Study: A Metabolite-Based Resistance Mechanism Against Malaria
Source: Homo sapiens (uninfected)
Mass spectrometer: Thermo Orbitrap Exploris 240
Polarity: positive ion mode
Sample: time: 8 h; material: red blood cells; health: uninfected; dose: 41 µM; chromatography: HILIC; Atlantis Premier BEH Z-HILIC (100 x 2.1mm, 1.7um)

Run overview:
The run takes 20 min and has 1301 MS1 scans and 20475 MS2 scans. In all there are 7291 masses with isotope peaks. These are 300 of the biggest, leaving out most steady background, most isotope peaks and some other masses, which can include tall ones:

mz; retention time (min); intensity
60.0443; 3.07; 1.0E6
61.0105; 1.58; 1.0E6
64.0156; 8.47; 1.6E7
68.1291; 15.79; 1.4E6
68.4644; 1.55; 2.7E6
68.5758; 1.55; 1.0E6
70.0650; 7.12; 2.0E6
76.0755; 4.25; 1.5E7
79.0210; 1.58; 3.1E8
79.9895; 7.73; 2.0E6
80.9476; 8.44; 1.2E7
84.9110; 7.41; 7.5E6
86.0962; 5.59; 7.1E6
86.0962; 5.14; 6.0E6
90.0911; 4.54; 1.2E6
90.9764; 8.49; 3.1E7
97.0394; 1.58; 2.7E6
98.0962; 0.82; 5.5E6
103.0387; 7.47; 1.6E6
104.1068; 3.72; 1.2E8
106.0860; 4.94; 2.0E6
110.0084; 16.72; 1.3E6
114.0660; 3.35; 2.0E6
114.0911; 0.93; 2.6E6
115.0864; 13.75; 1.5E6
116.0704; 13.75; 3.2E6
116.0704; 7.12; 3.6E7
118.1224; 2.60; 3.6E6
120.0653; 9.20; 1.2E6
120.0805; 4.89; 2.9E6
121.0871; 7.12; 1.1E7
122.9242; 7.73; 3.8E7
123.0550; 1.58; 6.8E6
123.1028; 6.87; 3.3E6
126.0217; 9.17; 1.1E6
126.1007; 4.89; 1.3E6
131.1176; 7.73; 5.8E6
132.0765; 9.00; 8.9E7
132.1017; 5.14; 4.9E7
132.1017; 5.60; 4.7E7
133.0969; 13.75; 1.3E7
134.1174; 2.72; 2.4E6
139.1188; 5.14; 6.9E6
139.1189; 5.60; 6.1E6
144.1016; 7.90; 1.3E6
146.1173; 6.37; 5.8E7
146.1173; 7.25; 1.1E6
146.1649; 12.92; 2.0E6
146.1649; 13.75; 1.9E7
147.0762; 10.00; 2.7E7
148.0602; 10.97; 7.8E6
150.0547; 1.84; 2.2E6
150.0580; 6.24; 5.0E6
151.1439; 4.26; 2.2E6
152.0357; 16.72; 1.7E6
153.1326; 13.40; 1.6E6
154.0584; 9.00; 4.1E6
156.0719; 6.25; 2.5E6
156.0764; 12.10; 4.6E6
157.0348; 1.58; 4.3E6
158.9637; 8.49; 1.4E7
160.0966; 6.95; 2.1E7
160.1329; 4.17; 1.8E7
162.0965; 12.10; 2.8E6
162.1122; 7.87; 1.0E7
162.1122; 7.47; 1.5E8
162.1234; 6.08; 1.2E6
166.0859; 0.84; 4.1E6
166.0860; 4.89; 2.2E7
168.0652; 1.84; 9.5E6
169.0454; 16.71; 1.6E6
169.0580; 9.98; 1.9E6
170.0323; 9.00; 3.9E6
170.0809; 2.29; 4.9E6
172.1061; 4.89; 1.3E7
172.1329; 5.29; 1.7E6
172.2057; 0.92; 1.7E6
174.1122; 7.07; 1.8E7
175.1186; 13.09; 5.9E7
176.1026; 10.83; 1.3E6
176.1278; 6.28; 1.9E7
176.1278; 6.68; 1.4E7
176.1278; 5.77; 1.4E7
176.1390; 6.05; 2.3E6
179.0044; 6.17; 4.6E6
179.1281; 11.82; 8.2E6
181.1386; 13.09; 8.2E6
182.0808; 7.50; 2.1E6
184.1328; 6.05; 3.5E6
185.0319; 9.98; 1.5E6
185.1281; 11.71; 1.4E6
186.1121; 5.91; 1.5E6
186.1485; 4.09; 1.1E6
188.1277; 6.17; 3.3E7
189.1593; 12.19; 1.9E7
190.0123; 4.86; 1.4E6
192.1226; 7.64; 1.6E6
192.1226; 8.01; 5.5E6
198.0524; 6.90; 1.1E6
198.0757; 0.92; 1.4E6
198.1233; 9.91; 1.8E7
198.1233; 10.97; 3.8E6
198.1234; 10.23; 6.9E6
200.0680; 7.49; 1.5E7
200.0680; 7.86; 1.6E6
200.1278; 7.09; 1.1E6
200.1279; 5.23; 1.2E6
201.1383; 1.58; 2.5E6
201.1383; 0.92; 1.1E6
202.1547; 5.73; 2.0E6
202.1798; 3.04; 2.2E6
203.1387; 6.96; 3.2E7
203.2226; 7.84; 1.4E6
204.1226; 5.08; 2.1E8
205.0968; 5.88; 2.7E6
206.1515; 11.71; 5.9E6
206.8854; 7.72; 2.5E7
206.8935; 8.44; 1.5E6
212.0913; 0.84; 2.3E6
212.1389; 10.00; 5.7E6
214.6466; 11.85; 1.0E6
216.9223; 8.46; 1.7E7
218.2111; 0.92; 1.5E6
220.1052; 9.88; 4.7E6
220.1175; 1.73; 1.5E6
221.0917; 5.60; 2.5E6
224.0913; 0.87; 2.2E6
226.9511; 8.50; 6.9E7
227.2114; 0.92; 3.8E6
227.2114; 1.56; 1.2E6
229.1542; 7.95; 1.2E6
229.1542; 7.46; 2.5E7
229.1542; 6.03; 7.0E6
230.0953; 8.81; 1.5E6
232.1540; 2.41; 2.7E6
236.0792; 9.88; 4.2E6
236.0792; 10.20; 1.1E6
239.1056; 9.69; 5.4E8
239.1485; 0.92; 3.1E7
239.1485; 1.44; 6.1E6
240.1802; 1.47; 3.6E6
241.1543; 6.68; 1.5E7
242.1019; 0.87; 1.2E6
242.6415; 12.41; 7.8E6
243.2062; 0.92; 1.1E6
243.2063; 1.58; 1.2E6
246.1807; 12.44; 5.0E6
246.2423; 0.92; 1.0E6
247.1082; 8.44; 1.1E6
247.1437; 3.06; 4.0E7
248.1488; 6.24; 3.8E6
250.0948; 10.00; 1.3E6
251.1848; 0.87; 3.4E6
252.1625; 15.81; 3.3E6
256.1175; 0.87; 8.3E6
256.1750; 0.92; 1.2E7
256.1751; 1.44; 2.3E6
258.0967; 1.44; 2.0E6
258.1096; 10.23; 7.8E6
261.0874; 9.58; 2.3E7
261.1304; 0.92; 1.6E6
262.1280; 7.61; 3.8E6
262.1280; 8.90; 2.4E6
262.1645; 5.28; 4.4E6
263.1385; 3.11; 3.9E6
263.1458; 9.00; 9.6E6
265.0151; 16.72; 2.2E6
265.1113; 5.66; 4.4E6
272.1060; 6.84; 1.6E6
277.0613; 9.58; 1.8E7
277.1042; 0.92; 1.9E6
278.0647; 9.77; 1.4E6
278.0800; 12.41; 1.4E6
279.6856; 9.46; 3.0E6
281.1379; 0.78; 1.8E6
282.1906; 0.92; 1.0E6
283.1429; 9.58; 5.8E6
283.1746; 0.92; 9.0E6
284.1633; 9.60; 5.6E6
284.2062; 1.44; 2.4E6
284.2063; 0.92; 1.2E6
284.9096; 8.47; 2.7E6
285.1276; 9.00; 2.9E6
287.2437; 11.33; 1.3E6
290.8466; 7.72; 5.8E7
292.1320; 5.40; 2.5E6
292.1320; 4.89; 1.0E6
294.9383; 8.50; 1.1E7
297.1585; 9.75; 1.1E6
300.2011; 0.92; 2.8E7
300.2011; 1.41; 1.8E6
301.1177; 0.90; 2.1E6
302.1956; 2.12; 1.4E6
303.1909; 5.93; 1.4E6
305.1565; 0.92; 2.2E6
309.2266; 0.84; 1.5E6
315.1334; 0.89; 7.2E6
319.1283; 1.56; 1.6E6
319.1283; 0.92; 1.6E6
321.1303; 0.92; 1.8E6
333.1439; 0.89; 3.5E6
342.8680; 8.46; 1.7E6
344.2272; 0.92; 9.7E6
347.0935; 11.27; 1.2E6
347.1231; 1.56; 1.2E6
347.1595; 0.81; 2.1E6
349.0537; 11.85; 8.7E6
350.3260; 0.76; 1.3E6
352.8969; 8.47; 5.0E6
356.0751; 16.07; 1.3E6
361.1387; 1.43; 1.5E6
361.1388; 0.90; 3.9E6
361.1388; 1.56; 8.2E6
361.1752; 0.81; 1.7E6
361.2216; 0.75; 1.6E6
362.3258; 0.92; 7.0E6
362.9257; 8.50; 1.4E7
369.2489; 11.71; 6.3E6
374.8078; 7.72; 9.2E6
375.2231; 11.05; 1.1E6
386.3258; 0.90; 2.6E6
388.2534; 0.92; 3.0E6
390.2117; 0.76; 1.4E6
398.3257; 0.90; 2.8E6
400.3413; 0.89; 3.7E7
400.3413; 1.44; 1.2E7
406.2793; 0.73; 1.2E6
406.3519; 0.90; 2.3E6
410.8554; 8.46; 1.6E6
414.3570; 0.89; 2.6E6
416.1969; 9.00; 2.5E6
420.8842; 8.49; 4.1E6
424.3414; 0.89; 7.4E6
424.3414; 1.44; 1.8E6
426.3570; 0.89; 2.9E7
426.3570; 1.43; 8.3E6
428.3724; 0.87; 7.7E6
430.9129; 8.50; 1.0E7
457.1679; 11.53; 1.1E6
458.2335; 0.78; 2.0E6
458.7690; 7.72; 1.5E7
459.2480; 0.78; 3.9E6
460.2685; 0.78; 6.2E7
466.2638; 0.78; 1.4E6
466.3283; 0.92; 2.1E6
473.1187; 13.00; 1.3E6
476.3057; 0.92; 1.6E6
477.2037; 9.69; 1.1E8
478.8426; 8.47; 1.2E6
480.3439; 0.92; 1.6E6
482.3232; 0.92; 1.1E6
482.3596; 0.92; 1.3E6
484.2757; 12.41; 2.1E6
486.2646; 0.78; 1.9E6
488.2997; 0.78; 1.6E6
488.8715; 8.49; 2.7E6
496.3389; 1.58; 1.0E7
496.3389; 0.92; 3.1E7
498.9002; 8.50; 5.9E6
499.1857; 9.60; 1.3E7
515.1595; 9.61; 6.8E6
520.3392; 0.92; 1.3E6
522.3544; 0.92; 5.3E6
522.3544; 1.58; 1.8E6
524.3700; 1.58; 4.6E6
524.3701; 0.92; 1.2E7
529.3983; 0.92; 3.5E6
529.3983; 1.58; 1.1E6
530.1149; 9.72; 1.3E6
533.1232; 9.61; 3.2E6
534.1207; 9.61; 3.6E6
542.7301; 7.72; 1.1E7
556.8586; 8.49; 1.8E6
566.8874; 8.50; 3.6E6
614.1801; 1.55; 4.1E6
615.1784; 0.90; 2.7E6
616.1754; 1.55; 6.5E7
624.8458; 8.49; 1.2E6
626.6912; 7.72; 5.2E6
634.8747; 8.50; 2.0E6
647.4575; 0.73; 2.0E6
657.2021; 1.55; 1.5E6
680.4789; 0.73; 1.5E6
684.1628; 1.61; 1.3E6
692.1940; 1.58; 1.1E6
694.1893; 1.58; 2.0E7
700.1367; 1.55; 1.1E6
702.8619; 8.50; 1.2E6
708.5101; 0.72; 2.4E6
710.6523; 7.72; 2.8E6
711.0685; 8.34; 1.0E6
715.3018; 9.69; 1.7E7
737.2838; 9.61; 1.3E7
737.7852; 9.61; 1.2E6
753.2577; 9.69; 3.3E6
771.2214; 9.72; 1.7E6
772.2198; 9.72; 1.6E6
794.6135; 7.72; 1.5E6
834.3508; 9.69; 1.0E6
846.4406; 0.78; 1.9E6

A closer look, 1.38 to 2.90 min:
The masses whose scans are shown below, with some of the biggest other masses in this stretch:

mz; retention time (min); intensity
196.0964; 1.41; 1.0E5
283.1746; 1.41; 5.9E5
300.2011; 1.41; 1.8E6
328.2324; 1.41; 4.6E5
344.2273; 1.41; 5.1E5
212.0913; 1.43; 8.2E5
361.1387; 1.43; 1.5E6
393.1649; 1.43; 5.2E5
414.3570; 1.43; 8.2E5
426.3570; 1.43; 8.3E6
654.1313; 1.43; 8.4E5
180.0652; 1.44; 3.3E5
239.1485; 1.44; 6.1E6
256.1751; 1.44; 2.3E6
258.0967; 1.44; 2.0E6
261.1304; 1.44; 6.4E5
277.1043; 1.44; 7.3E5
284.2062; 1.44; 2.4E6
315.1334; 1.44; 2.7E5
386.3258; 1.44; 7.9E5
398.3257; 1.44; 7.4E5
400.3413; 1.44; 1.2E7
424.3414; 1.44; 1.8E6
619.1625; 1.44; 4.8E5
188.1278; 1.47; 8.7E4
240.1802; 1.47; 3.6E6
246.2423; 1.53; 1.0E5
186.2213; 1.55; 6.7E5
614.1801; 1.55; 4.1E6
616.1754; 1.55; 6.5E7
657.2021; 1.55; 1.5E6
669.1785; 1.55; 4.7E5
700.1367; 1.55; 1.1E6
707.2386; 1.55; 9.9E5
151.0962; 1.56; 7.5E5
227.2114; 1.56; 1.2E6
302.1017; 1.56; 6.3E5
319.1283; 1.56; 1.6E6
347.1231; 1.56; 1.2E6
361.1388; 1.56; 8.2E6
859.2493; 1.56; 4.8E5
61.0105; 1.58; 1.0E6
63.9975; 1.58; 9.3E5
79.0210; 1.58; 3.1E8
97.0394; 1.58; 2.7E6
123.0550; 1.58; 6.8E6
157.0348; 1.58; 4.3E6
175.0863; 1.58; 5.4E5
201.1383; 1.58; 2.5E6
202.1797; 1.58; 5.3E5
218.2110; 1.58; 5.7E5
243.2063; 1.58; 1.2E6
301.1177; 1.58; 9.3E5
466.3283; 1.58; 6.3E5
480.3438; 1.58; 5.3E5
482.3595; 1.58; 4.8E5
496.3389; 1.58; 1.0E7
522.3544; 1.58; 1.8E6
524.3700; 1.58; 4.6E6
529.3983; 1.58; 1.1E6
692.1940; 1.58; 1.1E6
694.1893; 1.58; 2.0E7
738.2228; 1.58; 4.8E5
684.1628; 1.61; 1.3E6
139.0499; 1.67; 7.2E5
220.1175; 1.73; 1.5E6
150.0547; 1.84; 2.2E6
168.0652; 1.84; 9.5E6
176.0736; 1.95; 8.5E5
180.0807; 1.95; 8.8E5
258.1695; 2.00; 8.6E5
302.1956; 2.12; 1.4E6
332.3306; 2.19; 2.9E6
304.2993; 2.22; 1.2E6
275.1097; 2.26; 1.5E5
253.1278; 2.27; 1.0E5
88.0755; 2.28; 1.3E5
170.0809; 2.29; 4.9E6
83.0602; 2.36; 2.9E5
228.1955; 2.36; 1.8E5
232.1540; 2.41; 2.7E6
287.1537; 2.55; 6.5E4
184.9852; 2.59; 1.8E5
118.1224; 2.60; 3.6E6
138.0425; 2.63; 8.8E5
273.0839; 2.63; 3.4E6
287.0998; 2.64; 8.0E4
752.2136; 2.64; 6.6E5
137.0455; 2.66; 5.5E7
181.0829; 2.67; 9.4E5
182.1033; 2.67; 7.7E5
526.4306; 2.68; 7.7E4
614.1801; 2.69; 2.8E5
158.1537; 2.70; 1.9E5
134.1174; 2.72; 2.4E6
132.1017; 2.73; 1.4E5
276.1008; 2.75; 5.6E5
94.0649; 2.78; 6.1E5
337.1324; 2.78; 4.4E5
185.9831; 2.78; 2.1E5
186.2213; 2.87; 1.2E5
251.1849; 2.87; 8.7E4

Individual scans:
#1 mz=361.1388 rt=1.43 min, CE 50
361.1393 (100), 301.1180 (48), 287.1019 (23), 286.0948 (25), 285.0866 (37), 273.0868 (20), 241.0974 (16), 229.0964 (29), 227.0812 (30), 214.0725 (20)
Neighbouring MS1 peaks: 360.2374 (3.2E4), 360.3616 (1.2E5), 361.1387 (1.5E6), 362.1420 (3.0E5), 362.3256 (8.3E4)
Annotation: Ion formula C18H21N2O6+; adduct and structure open. Confidence 1.00.
Peak assignments:
- 214.0725: C12H10N2O2+•
- 227.0812: C13H11N2O2+ loss of C5H10O4
- 229.0964: C13H13N2O2+ loss of C5H8O4
- 241.0974: C14H13N2O2+ loss of C4H8O4
- 273.0868: C14H13N2O4+ loss of C4H8O2
- 285.0866: C15H13N2O4+ loss of C3H8O2
- 286.0948: C15H14N2O4+•
- 287.1019: C15H15N2O4+ loss of C3H6O2
- 301.1180: C16H17N2O4+ loss of C2H4O2
- 361.1393: C18H21N2O6+ (precursor)

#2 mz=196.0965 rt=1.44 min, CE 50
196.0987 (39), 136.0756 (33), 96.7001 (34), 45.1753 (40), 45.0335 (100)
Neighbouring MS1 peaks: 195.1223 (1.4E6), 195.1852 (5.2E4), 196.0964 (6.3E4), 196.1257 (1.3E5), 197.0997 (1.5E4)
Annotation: Ion formula C10H14NO3+; adduct and structure open. A better scan would help confirm this. Confidence 0.95. The spectrum may be mixed.
Peak assignments:
- 45.0335: C2H5O+ loss of C8H9NO2
- 136.0756: C8H10NO+ loss of C2H4O2
- 196.0987: C10H14NO3+ (precursor)

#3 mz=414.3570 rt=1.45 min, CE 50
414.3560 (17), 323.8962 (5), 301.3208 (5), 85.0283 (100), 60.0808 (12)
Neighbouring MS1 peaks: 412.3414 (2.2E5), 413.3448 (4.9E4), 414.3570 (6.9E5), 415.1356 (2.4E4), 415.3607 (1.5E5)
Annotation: Ion formula C24H48NO4+; adduct and structure open. Confidence 0.99. Class: Fatty Acyls.
Peak assignments:
- 60.0808: C3H10N+
- 85.0283: C4H5O2+
- 414.3560: C24H48NO4+ (precursor)

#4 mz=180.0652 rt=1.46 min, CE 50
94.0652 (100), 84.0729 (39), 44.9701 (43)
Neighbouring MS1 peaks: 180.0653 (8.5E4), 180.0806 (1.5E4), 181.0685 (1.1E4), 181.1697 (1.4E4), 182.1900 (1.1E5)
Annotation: Tentatively 4-Acetamidobenzoic acid, CC(=O)Nc1ccc(C(=O)O)cc1 (C9H9NO3, [M+H]+). Confidence 0.51.
Candidates for C9H9NO3 [M+H]+, with the chance of each:
- 51% 4-Acetamidobenzoic acid, CC(=O)Nc1ccc(C(=O)O)cc1
- 3% 6-methyl-6H-pyrido[1,2-c][1,3]oxazine-1,4-dione, CC1C=CN2C(=O)OCC(=O)C2=C1
- 3% 3-acetamidobenzoic acid, CC(=O)Nc1cccc(C(=O)O)c1
- 43% not listed
Peak assignments:
- 94.0652: C6H8N+ loss of C3H2O3

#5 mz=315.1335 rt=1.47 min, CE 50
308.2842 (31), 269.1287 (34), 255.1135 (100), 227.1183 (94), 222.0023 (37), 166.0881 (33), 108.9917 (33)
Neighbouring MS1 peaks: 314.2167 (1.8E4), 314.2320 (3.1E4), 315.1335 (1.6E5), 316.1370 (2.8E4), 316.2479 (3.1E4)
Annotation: C17H19N2O4+; most likely C17H18N2O4 as [M+H]+. No structure assigned.

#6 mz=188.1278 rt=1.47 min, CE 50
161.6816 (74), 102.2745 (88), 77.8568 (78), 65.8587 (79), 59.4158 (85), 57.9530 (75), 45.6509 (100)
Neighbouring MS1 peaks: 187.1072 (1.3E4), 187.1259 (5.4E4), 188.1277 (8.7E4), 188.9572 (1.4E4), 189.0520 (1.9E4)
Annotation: Tentative composition C9H18NO3+. A better scan would help confirm this. Much of the strong signal is not assigned to this ion.

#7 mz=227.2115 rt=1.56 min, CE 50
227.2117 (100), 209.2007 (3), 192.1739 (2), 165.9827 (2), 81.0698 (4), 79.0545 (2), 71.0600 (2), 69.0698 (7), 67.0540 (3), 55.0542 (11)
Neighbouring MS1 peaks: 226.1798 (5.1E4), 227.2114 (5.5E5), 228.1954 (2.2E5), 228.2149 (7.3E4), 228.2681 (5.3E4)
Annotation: Tentative composition C13H27N2O+. Confidence 0.87.
Peak assignments:
- 55.0542: C4H7+ loss of C9H20N2O
- 67.0540: C5H7+ loss of C8H20N2O
- 69.0698: C5H9+ loss of C8H18N2O
- 71.0600: C3H7N2+ loss of C10H20O
- 79.0545: C6H7+
- 81.0698: C6H9+ loss of C7H18N2O
- 192.1739: C13H22N+ loss of H2O + NH3
- 209.2007: C13H25N2+ loss of H2O
- 227.2117: C13H27N2O+ (precursor)

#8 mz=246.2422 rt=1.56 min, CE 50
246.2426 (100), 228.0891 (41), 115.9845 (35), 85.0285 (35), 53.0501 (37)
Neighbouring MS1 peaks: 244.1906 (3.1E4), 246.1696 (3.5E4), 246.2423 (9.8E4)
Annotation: Ion formula C14H32NO2+; adduct and structure open. A better scan would help confirm this.

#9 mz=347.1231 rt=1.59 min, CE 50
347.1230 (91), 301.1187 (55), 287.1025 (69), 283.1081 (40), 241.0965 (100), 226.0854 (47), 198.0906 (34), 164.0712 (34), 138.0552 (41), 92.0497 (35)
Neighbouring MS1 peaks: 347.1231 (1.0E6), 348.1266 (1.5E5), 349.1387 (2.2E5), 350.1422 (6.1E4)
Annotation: Ion formula C17H19N2O6+; adduct and structure open. Confidence 0.98.
Peak assignments:
- 92.0497: C6H6N+
- 138.0552: C7H8NO2+
- 164.0712: C9H10NO2+ loss of C8H9NO4
- 198.0906: C13H12NO+ loss of C4H7NO5
- 226.0854: C14H12NO2+ loss of C3H7NO4
- 241.0965: C14H13N2O2+ loss of C3H6O4
- 283.1081: C16H15N2O3+ loss of CH2O2 + H2O
- 287.1025: C15H15N2O4+ loss of C2H4O2
- 301.1187: C16H17N2O4+ loss of CH2O2
- 347.1230: C17H19N2O6+ (precursor)

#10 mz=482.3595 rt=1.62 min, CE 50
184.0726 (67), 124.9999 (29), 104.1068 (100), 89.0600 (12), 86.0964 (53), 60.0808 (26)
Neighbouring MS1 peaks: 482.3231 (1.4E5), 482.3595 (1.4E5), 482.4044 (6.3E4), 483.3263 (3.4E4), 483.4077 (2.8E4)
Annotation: LPC O-16:0, C24H52NO6P, [M+H]+ (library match).
Peak assignments:
- 60.0808: C3H10N+
- 86.0964: C5H12N+
- 104.1068: C5H14NO+
- 124.9999: C2H6O4P+
- 184.0726: C5H15NO4P+

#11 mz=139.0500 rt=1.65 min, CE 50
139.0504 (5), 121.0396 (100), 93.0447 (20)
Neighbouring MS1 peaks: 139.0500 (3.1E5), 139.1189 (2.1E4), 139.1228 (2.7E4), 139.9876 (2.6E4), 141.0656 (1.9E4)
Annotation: C6H7N2O2+; most likely C6H6N2O2 as [M+H]+. No structure assigned. Confidence 0.95.
Candidates for C6H6N2O2 [M+H]+, with the chance of each:
- 43% Urocanic acid, O=C(O)C=Cc1cnc[nH]1
- 3% Nicoxamat, O=C(NO)c1cccnc1
- 3% 2-aminonicotinic acid, Nc1ncccc1C(=O)O
- 51% not listed
Peak assignments:
- 93.0447: C5H5N2+ loss of CH2O2
- 121.0396: C6H5N2O+ loss of H2O
- 139.0504: C6H7N2O2+ (precursor)

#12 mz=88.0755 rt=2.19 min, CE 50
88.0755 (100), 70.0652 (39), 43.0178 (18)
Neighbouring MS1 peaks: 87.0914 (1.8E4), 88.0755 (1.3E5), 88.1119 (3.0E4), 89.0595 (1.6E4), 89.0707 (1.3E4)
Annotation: Ion formula C4H10NO+; adduct and structure open. May be an in-source fragment. Confidence 1.00.
Peak assignments:
- 43.0178: C2H3O+ loss of C2H7N
- 70.0652: C4H8N+ loss of H2O
- 88.0755: C4H10NO+ (precursor)

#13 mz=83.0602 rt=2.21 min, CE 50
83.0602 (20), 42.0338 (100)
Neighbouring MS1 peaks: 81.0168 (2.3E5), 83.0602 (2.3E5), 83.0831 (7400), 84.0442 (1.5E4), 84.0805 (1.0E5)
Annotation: Ion formula C4H7N2+; adduct and structure open. Confidence 1.00.
Peak assignments:
- 42.0338: C2H4N+ loss of C2H3N
- 83.0602: C4H7N2+ (precursor)

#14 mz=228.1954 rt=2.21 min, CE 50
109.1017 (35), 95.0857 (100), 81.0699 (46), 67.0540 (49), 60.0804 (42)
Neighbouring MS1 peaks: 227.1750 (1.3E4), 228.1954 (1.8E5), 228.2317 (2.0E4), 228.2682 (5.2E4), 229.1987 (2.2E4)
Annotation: Ion formula C13H26NO2+; adduct and structure open. Confidence 0.99.
Peak assignments:
- 60.0804: C3H10N+ loss of C10H16O2
- 67.0540: C5H7+ loss of C8H19NO2
- 81.0699: C6H9+ loss of C7H17NO2
- 95.0857: C7H11+ loss of C6H15NO2
- 109.1017: C8H13+ loss of C5H13NO2

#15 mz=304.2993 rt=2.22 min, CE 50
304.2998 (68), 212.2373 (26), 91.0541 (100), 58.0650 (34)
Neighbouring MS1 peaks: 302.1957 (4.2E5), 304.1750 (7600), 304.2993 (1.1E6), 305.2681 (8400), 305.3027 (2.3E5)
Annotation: [M]+ of C21H38N: Benzododecinium, CCCCCCCCCCCC[N+](C)(C)Cc1ccccc1, or an isomer much like it. Confidence 0.97. Class: Benzene and substituted derivatives.
Peak assignments:
- 58.0650: C3H8N+
- 91.0541: C7H7+
- 212.2373: C14H30N+ loss of C7H8
- 304.2998: C21H38N+ (precursor)

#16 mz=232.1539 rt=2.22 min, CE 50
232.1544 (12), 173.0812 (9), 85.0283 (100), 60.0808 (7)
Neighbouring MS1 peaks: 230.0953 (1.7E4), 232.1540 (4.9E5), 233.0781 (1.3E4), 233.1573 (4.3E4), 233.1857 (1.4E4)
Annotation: Ion formula C11H22NO4+; adduct and structure open. Confidence 1.00.
Peak assignments:
- 60.0808: C3H10N+ loss of C8H12O4
- 85.0283: C4H5O2+ loss of C7H17NO2
- 173.0812: C8H13O4+ loss of C3H9N
- 232.1544: C11H22NO4+ (precursor)

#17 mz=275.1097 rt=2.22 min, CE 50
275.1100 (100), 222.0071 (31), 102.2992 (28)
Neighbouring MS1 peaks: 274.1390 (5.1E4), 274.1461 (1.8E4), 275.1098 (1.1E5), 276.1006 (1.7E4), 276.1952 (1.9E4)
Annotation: Ion formula C10H20NaO7+; adduct and structure open. Another ion of the same compound would help confirm this.

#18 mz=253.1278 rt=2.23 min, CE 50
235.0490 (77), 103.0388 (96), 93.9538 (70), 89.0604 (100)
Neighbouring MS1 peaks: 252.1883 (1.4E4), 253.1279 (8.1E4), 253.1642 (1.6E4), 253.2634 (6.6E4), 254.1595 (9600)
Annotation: Ion formula C10H21O7+; adduct and structure open. Confidence 0.95.
Candidates for C10H20O7 [M+H]+, with the chance of each:
- 28% O=C(CO)OCCOCCOCCOCCO
- 4% CC(=O)OC(O)COCCOCCOCCO
- 68% not listed
Peak assignments:
- 89.0604: C4H9O2+ loss of C6H12O5
- 103.0388: C4H7O3+ loss of C6H14O4

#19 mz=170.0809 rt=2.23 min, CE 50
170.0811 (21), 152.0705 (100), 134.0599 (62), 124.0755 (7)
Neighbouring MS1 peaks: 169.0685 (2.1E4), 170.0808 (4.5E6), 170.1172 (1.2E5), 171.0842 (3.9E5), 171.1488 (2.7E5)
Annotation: Neutral formula C8H11NO3 ([M+H]+); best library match pyridoxine, SMILES Cc1ncc(CO)c(CO)c1O.
Peak assignments:
- 124.0755: C7H10NO+ loss of CH2O2
- 134.0599: C8H8NO+ loss of 2 H2O
- 152.0705: C8H10NO2+ loss of H2O
- 170.0811: C8H12NO3+ (precursor)

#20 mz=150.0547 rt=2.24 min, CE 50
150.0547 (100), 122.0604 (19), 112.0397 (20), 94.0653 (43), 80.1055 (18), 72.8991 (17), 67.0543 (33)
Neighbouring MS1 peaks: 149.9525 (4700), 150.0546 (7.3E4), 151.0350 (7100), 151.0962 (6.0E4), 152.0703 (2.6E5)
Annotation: Ion formula C8H8NO2+; adduct and structure open. Confidence 1.00.
Peak assignments:
- 67.0543: C5H7+ loss of C3HNO2
- 94.0653: C6H8N+ loss of C2O2
- 112.0397: C5H6NO2+ loss of C3H2
- 122.0604: C7H8NO+ loss of CO
- 150.0547: C8H8NO2+ (precursor)

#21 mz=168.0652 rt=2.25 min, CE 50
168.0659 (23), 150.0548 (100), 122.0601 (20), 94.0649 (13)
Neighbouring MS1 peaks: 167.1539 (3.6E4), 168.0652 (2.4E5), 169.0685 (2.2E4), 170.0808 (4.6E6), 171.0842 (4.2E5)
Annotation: C8H10NO3+; most likely C8H9NO3 as [M+H]+. No structure assigned. Confidence 1.00.
Candidates for C8H9NO3 [M+H]+, with the chance of each:
- 15% Pyridoxal, Cc1ncc(CO)c(C=O)c1O
- 85% not listed
Peak assignments:
- 94.0649: C6H8N+ loss of C2H2O3
- 122.0601: C7H8NO+ loss of CH2O2
- 150.0548: C8H8NO2+ loss of H2O
- 168.0659: C8H10NO3+ (precursor)

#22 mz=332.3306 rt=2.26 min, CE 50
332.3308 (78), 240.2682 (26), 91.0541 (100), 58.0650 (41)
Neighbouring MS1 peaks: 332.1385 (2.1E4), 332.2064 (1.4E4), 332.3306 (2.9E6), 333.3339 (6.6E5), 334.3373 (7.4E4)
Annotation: [M]+ of C23H42N: Benzyl-dimethyl-tetradecylammonium, CCCCCCCCCCCCCC[N+](C)(C)Cc1ccccc1, or an isomer much like it. Confidence 0.97. Class: Benzene and substituted derivatives.
Peak assignments:
- 58.0650: C3H8N+
- 91.0541: C7H7+
- 240.2682: C16H34N+ loss of C7H8
- 332.3308: C23H42N+ (precursor)

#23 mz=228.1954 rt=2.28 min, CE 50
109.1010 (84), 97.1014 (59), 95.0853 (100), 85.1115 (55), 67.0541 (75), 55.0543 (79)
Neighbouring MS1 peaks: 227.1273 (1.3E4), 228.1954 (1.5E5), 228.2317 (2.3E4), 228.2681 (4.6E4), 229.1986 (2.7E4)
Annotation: Ion formula C13H26NO2+; adduct and structure open. Confidence 1.00.
Peak assignments:
- 55.0543: C4H7+ loss of C9H19NO2
- 67.0541: C5H7+ loss of C8H19NO2
- 95.0853: C7H11+ loss of C6H15NO2
- 97.1014: C7H13+ loss of C6H13NO2
- 109.1010: C8H13+ loss of C5H13NO2

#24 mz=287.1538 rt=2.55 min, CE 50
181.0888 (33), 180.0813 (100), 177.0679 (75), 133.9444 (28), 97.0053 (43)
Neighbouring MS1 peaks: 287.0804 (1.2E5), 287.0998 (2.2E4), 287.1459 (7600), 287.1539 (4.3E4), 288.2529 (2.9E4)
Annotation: Tentative composition C20H19N2+. A better scan would help confirm this. Much of the strong signal is not assigned to this ion. The spectrum may be mixed.

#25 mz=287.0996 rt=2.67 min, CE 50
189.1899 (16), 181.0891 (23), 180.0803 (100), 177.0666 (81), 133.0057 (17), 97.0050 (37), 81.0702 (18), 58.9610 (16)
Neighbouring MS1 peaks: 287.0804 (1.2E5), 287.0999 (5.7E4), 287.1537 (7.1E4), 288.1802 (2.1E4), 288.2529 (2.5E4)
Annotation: Ion formula C13H16N2NaO4+; adduct and structure open. Another ion of the same compound would help confirm this. The spectrum may be mixed.

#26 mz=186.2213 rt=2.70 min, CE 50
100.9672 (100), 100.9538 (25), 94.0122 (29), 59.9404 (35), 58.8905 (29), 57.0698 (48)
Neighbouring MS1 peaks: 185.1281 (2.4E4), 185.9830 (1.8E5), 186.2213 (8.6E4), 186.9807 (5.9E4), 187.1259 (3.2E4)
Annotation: Ion formula C12H28N+; adduct and structure open. Much of the strong signal is not assigned to this ion. The spectrum may be mixed.

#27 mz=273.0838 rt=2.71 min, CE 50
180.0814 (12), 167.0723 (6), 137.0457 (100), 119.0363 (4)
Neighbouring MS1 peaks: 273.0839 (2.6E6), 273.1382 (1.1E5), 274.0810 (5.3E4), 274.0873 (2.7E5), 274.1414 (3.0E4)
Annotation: Tentative composition C10H9N8O2+. Confidence 0.89.
Peak assignments:
- 137.0457: C5H5N4O+ loss of C5H4N4O

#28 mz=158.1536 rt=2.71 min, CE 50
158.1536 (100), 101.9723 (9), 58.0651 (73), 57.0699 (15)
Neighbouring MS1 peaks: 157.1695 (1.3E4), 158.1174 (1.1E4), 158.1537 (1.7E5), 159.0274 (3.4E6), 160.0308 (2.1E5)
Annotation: C9H20NO+; most likely C9H19NO as [M+H]+. No structure assigned. Confidence 0.80.
Candidates for C9H19NO [M+H]+, with the chance of each:
- 47% 2,2,6,6-Tetramethyl-4-piperidinol, CC1(C)CC(O)CC(C)(C)N1
- 53% not listed
Peak assignments:
- 57.0699: C4H9+ loss of C5H11NO
- 58.0651: C3H8N+ loss of C6H12O
- 158.1536: C9H20NO+ (precursor)

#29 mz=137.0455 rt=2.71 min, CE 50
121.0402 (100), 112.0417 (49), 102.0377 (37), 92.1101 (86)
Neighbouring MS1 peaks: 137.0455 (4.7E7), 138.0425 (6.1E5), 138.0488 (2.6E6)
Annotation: Ion formula C5H5N4O+; adduct and structure open. A better scan would help confirm this. Much of the strong signal is not assigned to this ion.

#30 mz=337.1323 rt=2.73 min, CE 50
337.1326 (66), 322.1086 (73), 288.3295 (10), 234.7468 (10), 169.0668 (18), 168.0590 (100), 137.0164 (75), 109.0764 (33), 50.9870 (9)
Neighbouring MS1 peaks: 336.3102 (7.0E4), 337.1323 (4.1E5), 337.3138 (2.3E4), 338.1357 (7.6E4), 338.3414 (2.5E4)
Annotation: Tentative composition C15H21N4O3S+. Confidence 0.69.
Peak assignments:
- 109.0764: C6H9N2+
- 137.0164: C6H5N2S+
- 168.0590: C7H10N3S+ loss of C8H11NO3
- 169.0668: C7H11N3S+•
- 322.1086: C14H18N4O3S+•
- 337.1326: C15H21N4O3S+ (precursor)

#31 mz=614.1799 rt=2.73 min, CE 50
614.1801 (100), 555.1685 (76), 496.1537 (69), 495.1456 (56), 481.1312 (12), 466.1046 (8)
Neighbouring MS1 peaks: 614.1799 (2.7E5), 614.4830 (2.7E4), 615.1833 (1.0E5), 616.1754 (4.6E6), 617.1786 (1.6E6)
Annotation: Ranked ion formulas (unconfirmed): C37H28NO8+ 0.48.

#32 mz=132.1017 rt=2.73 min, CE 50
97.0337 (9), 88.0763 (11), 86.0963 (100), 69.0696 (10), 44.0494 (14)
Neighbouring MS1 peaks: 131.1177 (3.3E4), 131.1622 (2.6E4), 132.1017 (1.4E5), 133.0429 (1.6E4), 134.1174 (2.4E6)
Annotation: C6H14NO2+; most likely C6H13NO2 as [M+H]+. No structure assigned. Confidence 0.84. Class: Carboxylic acids and derivatives.
Candidates for C6H13NO2 [M+H]+, with the chance of each:
- 34% Leucine, CC(C)CC(N)C(=O)O
- 5% Isoleucine, CCC(C)C(N)C(=O)O
- 61% not listed
Peak assignments:
- 44.0494: C2H6N+ loss of C4H8O2
- 69.0696: C5H9+ loss of CH5NO2
- 86.0963: C5H12N+ loss of CH2O2
- 88.0763: C4H10NO+ loss of C2H4O

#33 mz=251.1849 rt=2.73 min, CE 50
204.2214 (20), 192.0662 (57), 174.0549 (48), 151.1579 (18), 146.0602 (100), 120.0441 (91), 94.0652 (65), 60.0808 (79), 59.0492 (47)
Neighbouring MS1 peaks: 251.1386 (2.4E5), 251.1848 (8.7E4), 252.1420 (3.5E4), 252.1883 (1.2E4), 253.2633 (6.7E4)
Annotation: Ion formula C12H27O5+; adduct and structure open. A better scan would help confirm this. Much of the strong signal is not assigned to this ion. The spectrum may be mixed.

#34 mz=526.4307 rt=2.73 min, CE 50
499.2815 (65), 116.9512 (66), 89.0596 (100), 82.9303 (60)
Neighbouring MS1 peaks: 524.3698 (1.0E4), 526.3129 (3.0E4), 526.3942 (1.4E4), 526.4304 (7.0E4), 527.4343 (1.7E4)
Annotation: Tentative composition C27H60NO8+. A better scan would help confirm this. Much of the strong signal is not assigned to this ion.

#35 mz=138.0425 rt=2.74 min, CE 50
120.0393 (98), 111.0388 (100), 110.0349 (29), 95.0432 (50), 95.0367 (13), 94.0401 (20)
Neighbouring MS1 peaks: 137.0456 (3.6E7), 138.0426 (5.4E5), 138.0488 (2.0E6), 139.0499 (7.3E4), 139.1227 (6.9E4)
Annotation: No confident match or formula. The spectrum may be mixed.

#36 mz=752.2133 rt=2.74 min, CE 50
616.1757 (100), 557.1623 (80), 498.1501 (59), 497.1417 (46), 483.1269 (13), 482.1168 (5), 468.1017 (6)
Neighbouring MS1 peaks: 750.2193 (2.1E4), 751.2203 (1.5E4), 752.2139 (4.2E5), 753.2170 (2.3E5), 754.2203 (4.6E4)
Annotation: Ranked ion formulas (unconfirmed): C32H38N3O18+ 0.69. The first would be C32H37N3O18 as [M+H]+. Assuming C32H38N3O18+: fragment formulas: 616.1757 C28H30N3O13+, 557.1623 C23H29N2O14+, 498.1501 C24H24N3O9+.

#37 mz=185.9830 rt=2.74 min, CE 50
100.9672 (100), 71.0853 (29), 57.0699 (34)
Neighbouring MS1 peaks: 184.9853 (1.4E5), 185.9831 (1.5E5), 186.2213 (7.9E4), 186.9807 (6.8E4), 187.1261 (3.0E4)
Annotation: Likely inorganic or metal-containing ion. A better scan would help confirm this. Confidence 0.78.

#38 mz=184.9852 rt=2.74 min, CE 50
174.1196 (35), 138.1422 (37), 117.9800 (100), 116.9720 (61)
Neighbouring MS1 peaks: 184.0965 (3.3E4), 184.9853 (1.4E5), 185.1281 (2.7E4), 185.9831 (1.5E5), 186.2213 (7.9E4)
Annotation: Likely inorganic or metal-containing ion. A better scan would help confirm this. Confidence 0.78.

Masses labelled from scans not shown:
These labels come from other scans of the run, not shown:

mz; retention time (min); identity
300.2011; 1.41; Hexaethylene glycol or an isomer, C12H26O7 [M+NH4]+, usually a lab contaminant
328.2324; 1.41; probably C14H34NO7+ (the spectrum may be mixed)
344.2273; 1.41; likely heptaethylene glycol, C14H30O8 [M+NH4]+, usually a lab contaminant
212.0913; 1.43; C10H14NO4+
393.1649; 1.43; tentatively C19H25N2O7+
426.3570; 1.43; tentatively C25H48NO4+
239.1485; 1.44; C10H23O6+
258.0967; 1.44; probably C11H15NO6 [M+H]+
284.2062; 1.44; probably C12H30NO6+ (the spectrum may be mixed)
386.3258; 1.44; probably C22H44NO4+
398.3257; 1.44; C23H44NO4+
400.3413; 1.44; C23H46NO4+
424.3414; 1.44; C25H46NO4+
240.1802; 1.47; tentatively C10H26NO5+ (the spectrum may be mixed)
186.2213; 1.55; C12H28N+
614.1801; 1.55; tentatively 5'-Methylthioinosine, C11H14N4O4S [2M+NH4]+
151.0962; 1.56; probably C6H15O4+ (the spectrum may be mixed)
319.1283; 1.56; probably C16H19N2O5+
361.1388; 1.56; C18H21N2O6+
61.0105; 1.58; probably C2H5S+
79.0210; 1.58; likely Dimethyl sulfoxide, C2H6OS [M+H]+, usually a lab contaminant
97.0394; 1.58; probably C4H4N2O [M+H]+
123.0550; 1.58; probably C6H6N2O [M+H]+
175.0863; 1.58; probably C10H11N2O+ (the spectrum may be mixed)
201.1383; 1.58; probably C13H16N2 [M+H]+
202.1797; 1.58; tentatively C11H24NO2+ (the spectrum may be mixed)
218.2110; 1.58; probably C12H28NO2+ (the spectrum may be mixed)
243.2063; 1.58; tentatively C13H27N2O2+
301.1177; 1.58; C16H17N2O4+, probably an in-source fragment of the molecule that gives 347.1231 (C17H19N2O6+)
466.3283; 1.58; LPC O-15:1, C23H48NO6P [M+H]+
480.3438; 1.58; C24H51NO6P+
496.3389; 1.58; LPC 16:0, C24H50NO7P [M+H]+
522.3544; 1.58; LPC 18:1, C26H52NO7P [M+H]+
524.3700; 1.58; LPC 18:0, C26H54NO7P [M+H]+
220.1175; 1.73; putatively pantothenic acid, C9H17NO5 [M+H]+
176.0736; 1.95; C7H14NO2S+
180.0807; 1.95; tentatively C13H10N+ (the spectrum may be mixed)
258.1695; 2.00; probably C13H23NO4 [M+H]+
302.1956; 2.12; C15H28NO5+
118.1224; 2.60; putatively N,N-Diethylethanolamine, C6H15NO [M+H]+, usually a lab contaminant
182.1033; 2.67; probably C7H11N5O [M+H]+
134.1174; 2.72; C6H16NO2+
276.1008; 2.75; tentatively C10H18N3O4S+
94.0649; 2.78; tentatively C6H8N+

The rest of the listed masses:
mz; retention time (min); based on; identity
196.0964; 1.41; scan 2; probably C10H14NO3+ (the spectrum may be mixed)
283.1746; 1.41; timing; probably [M+H]+ of the molecule that gives 300.2011 (Hexaethylene glycol or an isomer), usually a lab contaminant
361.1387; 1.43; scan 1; C18H21N2O6+
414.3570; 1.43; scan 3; C24H48NO4+
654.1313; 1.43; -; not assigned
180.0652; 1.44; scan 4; tentatively 4-Acetamidobenzoic acid, C9H9NO3 [M+H]+
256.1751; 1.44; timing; probably [M+NH4]+ of the molecule that gives 239.1485 (C10H22O6)
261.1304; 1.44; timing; probably [M+Na]+ of the molecule that gives 239.1485 (C10H22O6)
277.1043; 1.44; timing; probably [M+K]+ of the molecule that gives 239.1485 (C10H22O6)
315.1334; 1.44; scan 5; probably C17H18N2O4 [M+H]+
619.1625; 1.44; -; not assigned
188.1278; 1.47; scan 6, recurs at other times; tentatively C9H18NO3+ (the spectrum may be mixed) (perhaps background, or a peak's tail)
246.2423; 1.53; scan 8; probably C14H32NO2+
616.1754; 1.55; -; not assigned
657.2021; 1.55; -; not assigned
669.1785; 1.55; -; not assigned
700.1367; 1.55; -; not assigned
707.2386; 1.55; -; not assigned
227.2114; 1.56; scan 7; tentatively C13H27N2O+
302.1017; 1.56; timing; probably [M+H-NH3]+ of the molecule that gives 319.1283 (C16H18N2O5)
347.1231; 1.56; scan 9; C17H19N2O6+
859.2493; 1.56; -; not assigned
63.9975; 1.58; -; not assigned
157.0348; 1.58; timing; probably [2M+H]+ of the molecule that gives 79.0210 (likely Dimethyl sulfoxide), usually a lab contaminant
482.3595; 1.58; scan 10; putatively LPC O-16:0, C24H52NO6P [M+H]+
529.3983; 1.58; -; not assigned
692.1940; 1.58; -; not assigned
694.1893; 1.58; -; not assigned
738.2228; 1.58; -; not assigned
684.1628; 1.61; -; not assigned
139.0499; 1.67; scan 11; probably C6H6N2O2 [M+H]+
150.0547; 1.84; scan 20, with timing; probably [M+H-H2O]+ of the molecule that gives 168.0652 (C8H9NO3)
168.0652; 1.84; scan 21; probably C8H9NO3 [M+H]+
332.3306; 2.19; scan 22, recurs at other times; Benzyl-dimethyl-tetradecylammonium or an isomer, C23H42N [M]+, usually a lab contaminant (perhaps background, or a peak's tail)
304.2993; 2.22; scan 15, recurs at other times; Benzododecinium or an isomer, C21H38N [M]+, usually a lab contaminant (perhaps background, or a peak's tail)
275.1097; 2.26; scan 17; probably C10H20NaO7+
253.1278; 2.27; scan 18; C10H21O7+
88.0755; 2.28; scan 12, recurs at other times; C4H10NO+ (perhaps background, or a peak's tail)
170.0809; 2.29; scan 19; putatively pyridoxine, C8H11NO3 [M+H]+
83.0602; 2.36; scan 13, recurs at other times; C4H7N2+ (perhaps background, or a peak's tail)
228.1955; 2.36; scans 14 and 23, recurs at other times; C13H26NO2+ (perhaps background, or a peak's tail)
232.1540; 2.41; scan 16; C11H22NO4+
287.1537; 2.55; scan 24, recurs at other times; tentatively C20H19N2+ (the spectrum may be mixed) (perhaps background, or a peak's tail)
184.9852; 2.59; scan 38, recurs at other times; probably an inorganic or metal-containing ion (perhaps background, or a peak's tail)
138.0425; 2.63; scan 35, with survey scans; probably an isotope peak of 137.0455
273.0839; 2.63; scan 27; tentatively C10H9N8O2+
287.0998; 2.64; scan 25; probably C13H16N2NaO4+ (the spectrum may be mixed)
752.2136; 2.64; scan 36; not assigned
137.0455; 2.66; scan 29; probably C5H5N4O+ (the spectrum may be mixed)
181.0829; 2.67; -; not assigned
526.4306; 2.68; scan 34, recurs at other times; tentatively C27H60NO8+ (the spectrum may be mixed) (perhaps background, or a peak's tail)
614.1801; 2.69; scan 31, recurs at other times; not assigned (perhaps background, or a peak's tail)
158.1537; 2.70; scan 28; probably C9H19NO [M+H]+
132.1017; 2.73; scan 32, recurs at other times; probably C6H13NO2 [M+H]+ (perhaps background, or a peak's tail)
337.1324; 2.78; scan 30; tentatively C15H21N4O3S+
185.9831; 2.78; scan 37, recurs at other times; probably an inorganic or metal-containing ion (perhaps background, or a peak's tail)
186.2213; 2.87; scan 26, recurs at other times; probably C12H28N+ (the spectrum may be mixed) (perhaps background, or a peak's tail)
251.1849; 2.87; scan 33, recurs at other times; probably C12H27O5+ (the spectrum may be mixed) (perhaps background, or a peak's tail)

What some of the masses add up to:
- At 1.41 min, 2 masses probably come from one molecule, Hexaethylene glycol or an isomer (C12H26O7), usually a lab contaminant: 300.2011 [M+NH4]+ and 283.1746 [M+H]+.
- At 1.44 min, 4 masses probably come from one molecule, C10H22O6: 239.1485 [M+H]+, 261.1304 [M+Na]+, 256.1751 [M+NH4]+ and 277.1043 [M+K]+.
- At 1.56 min, 2 masses probably come from one molecule, C16H18N2O5: 319.1283 [M+H]+ and 302.1017 [M+H-NH3]+.
- At 1.58 min, 2 masses probably come from one molecule, likely Dimethyl sulfoxide (C2H6OS), usually a lab contaminant: 79.0210 [M+H]+ and 157.0348 [2M+H]+.
- At 1.84 min, 2 masses probably come from one molecule, C8H9NO3: 168.0652 [M+H]+ and 150.0547 [M+H-H2O]+.